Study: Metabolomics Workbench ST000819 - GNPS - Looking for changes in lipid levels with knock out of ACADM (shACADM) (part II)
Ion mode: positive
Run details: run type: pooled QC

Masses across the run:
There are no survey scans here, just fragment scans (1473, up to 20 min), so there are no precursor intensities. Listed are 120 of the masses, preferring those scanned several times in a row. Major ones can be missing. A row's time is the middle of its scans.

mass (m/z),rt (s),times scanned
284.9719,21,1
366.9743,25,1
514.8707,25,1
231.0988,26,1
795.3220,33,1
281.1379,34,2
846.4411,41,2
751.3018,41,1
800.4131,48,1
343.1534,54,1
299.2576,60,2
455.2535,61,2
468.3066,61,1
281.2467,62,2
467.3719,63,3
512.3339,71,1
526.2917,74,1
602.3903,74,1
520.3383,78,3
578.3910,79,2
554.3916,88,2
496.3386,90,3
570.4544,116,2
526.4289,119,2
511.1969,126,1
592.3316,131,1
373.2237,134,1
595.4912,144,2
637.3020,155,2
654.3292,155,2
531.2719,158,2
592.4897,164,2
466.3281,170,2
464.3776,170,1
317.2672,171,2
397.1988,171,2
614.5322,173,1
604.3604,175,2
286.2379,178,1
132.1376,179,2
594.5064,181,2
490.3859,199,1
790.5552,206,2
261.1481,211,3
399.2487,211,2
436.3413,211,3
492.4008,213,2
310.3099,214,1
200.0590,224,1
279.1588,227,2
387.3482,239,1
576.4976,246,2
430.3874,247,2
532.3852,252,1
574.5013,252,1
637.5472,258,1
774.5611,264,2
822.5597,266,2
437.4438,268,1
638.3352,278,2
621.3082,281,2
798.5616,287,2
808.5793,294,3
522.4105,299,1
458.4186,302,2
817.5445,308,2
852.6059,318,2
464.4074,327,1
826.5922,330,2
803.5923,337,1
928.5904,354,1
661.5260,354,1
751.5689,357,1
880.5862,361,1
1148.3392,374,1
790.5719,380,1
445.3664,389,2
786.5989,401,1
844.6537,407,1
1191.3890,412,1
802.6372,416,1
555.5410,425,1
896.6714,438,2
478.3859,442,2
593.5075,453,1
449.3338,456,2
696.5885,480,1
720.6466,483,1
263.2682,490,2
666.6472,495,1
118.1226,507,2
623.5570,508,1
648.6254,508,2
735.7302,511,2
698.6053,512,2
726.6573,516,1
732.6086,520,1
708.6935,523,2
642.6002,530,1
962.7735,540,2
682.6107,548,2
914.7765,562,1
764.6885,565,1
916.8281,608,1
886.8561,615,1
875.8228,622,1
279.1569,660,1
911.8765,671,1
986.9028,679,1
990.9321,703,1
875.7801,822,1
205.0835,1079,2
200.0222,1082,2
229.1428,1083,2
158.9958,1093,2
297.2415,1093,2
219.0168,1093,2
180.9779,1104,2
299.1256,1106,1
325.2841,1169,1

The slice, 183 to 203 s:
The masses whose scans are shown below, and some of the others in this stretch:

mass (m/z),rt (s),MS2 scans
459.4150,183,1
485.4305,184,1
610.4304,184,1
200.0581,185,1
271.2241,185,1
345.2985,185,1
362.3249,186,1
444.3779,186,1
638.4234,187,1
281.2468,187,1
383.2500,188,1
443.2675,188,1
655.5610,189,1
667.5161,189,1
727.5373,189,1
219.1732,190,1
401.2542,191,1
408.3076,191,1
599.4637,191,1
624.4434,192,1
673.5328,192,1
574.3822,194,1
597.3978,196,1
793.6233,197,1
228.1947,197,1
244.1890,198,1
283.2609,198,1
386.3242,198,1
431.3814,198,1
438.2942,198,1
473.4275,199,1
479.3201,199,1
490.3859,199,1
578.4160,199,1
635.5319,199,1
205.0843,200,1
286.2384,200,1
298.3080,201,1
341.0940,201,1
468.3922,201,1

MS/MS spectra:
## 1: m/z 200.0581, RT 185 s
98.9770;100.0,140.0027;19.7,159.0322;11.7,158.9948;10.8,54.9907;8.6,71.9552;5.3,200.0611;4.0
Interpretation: Likely calcium adduct ion: CaC7H14NO3+. Estimated probability 0.58.

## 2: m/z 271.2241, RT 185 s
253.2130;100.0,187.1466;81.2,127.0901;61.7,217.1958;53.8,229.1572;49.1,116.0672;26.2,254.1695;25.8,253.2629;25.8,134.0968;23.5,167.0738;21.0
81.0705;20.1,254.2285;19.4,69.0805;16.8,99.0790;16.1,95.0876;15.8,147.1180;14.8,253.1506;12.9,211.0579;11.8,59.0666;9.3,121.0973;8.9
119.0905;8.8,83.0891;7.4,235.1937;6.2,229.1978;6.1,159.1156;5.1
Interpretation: Ion formula C16H31O3+; adduct and structure open. A better scan would help confirm this.

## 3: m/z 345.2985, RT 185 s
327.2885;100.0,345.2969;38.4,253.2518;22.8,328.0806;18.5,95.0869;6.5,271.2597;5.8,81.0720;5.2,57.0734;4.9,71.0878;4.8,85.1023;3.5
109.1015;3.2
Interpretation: C20H41O4+; most likely C20H40O4 as [M+H]+. No structure assigned. A better scan would help confirm this. Estimated probability 0.74.
Annotated peaks: 253.2518 C17H33O+ (loss of C3H8O3); 327.2885 C20H39O3+ (loss of H2O); 345.2969 C20H41O4+ (precursor)

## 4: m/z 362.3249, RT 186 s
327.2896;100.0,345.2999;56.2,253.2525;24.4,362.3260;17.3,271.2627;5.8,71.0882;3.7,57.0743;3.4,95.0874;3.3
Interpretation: Comes out with scan 3, and together they fit one molecule, C20H40O4, as [M+H]+ there and [M+NH4]+ here. Likely the lipid MG 17:0 (C20H40O4, [M+NH4]+). Estimated probability 0.83.
Annotated peaks: 253.2525 C17H33O+; 271.2627 C17H35O2+ (loss of C3H9NO2); 327.2896 C20H39O3+ (loss of H2O + NH3); 345.2999 C20H41O4+ (loss of NH3); 362.3260 C20H44NO4+ (precursor)

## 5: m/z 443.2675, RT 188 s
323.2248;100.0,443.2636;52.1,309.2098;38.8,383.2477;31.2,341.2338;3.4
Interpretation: Precursor loses C2H4O2 to 383.2477. Formula candidates: C21H39N4O4S+, score 0.08. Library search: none.

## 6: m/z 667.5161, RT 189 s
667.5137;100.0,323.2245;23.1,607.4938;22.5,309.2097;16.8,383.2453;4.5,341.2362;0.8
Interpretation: Formula candidates: C36H77O6P2+, score 0.27. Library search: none.

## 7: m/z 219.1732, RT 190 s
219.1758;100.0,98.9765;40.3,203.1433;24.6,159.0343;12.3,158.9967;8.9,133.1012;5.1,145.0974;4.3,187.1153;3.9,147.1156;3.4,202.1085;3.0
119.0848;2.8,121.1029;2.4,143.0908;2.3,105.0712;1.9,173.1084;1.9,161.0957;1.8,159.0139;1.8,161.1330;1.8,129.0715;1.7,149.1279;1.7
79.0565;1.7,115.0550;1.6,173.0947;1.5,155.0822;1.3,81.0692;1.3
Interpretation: Ion formula probably C15H23O+. This spectrum alone may not be enough to confirm it.

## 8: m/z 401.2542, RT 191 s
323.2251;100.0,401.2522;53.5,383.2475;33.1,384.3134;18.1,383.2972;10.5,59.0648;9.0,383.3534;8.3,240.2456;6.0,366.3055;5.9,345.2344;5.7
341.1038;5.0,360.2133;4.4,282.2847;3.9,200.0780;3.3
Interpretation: Precursor loses H2O to 383.2475. Formula candidates: C27H33N2O+, score 0.31. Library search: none.

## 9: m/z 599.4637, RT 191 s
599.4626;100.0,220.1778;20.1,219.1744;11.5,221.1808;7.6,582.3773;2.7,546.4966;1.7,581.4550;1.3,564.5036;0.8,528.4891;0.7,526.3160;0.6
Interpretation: Ion formula probably C36H64NaO5+. Another ion of the same compound would help confirm this.

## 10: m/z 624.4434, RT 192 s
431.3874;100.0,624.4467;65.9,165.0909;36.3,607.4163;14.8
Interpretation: C35H62NO8+; most likely C35H58O8 as [M+NH4]+. No structure assigned. Estimated probability 1.00.
Candidates for C35H58O8 [M+NH4]+, with the chance of each: Cc1c(C)c2c(c(C)c1OC1OC(C(=O)O)C(O)C(O)C1O)CCC(C)(CCCC(C)CCCC(C)CCCC(C)C)O2 (in silico) (0.23); none of these (0.77)
Annotated peaks: 165.0909 C10H13O2+; 431.3874 C29H51O2+ (loss of C6H11NO6); 607.4163 C35H59O8+ (loss of NH3); 624.4467 C35H62NO8+ (precursor)

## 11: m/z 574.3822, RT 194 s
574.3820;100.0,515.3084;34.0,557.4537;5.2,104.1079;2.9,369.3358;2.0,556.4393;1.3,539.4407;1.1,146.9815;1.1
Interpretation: C28H58NNaO7P+; most likely C28H58NO7P as [M+Na]+. No structure assigned. Estimated probability 0.85. Likely class: Glycerophospholipids.
Annotated peaks: 104.1079 C5H14NO+; 369.3358 C23H45O3+; 515.3084 C25H49NaO7P+ (loss of C3H9N); 574.3820 C28H58NNaO7P+ (precursor)

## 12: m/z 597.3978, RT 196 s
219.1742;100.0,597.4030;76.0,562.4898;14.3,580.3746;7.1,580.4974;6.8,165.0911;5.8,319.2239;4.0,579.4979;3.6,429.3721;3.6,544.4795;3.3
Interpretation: Formula candidates: C34H53N4O5+, score 0.18. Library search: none.

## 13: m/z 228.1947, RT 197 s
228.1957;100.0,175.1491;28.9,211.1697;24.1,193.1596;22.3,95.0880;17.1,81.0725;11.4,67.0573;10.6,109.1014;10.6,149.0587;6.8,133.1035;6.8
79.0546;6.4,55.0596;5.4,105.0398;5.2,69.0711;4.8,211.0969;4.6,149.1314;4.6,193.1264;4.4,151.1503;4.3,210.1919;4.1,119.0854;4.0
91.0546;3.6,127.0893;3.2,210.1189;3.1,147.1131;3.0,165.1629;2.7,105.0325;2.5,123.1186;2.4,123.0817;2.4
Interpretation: Ion formula C13H26NO2+; adduct and structure open. Estimated probability 1.00. Likely class: Fatty Acyls.
Annotated peaks: 69.0711 C5H9+ (loss of C8H17NO2); 79.0546 C6H7+; 91.0546 C7H7+; 109.1014 C8H13+ (loss of C5H13NO2); 119.0854 C9H11+; 123.0817 C8H11O+; 149.1314 C11H17+; 165.1629 C12H21+ (loss of CH5NO2); 175.1491 C13H19+ (loss of 2 H2O + NH3); 193.1596 C13H21O+ (loss of H2O + NH3); 211.1697 C13H23O2+ (loss of NH3); 228.1957 C13H26NO2+ (precursor)

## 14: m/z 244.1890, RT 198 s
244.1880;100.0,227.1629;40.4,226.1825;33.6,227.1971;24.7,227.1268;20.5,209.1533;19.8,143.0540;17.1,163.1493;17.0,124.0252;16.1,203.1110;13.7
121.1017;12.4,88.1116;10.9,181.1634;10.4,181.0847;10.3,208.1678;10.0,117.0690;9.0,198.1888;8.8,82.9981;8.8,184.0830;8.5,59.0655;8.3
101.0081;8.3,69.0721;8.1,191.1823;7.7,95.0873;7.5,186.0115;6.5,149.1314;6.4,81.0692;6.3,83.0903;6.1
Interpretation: Precursor loses NH3 to 227.1629, H2O + NH3 to 209.1533. Small ions: 88.1116 C5H14N+. No formula scored well. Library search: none.

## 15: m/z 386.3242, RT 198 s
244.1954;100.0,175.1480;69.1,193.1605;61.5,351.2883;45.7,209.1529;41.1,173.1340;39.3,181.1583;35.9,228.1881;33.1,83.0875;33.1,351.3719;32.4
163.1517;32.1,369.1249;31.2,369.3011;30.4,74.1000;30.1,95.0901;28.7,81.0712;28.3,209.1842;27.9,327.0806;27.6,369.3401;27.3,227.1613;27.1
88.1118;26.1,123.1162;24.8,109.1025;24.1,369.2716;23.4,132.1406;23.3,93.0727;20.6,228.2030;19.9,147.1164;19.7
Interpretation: Precursor loses NH3 to 369.3011, H2O + NH3 to 351.2883. Small ions: 147.1164 C11H15+, 88.1118 C5H14N+. No formula scored well. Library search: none.

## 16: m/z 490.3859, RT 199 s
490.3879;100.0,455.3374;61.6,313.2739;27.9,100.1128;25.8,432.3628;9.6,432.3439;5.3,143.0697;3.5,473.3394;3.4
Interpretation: C30H52NO4+; most likely C30H51NO4 as [M+H]+. No structure assigned. Estimated probability 0.70.
Annotated peaks: 100.1128 C6H14N+; 143.0697 C7H11O3+; 313.2739 C19H37O3+ (loss of C11H15NO); 432.3628 C28H48O3+•; 490.3879 C30H52NO4+ (precursor)

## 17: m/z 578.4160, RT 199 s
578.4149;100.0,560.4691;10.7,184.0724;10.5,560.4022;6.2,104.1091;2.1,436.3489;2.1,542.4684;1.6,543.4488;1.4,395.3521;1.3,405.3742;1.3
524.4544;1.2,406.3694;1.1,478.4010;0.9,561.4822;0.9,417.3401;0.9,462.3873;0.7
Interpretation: Ion formula C30H61NO7P+; adduct and structure open.

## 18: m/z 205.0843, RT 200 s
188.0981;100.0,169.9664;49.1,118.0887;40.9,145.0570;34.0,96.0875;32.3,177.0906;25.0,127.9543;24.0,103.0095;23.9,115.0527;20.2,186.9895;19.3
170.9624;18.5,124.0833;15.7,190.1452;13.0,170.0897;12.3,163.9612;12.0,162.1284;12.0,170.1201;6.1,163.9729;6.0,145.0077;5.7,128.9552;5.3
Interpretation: Precursor loses CO to 177.0906. No formula scored well. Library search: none.

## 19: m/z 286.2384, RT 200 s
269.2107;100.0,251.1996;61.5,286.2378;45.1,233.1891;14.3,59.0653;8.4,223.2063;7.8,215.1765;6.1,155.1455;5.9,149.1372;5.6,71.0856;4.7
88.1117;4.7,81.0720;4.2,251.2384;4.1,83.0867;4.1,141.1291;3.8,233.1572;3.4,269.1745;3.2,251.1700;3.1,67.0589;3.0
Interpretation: Ion formula probably C16H32NO3+. Estimated probability 0.80.
Annotated peaks: 71.0856 C5H11+; 83.0867 C6H11+; 88.1117 C5H14N+ (loss of C11H18O3); 223.2063 C15H27O+ (loss of CH5NO2); 233.1891 C16H25O+ (loss of 2 H2O + NH3); 251.1996 C16H27O2+ (loss of H2O + NH3); 269.2107 C16H29O3+ (loss of NH3); 286.2378 C16H32NO3+ (precursor)

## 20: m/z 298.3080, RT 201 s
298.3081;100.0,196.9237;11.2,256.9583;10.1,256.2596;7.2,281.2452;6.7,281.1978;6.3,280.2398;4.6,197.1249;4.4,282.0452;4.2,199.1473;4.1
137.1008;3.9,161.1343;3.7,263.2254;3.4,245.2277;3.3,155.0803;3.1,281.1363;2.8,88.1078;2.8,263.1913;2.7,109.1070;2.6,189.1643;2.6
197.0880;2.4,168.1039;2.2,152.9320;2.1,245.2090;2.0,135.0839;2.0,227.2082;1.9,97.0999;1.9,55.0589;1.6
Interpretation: No formula scored well. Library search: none.

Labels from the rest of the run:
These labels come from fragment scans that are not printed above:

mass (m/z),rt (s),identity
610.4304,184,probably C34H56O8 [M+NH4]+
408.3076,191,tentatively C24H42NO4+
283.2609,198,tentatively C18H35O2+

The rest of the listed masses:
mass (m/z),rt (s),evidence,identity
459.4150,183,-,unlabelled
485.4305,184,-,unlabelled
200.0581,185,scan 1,probably a calcium adduct ion
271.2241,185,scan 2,probably C16H31O3+
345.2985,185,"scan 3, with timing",probably [M+H]+ of the molecule that gives 362.3249 (likely MG 17:0)
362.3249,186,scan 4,"likely MG 17:0, C20H40O4 [M+NH4]+"
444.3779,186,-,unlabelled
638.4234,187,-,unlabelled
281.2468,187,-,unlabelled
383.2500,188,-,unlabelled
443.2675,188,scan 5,unlabelled
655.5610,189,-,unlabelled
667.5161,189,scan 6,unlabelled
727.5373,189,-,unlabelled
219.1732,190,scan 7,tentatively C15H23O+
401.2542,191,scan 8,unlabelled
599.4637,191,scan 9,tentatively C36H64NaO5+
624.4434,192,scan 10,probably C35H58O8 [M+NH4]+
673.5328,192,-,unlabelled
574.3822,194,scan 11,probably C28H58NO7P [M+Na]+
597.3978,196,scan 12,unlabelled
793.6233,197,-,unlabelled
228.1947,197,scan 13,C13H26NO2+
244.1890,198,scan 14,unlabelled
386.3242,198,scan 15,unlabelled
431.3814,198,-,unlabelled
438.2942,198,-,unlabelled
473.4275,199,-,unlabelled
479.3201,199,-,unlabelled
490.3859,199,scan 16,probably C30H51NO4 [M+H]+
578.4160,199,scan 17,probably C30H61NO7P+
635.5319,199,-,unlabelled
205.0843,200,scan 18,unlabelled
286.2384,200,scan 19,tentatively C16H32NO3+
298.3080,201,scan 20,unlabelled
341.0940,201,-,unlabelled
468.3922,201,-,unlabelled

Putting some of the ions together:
- At 186 s, 2 masses probably come from one molecule, likely MG 17:0 (C20H40O4): 362.3249 [M+NH4]+ and 345.2985 [M+H]+.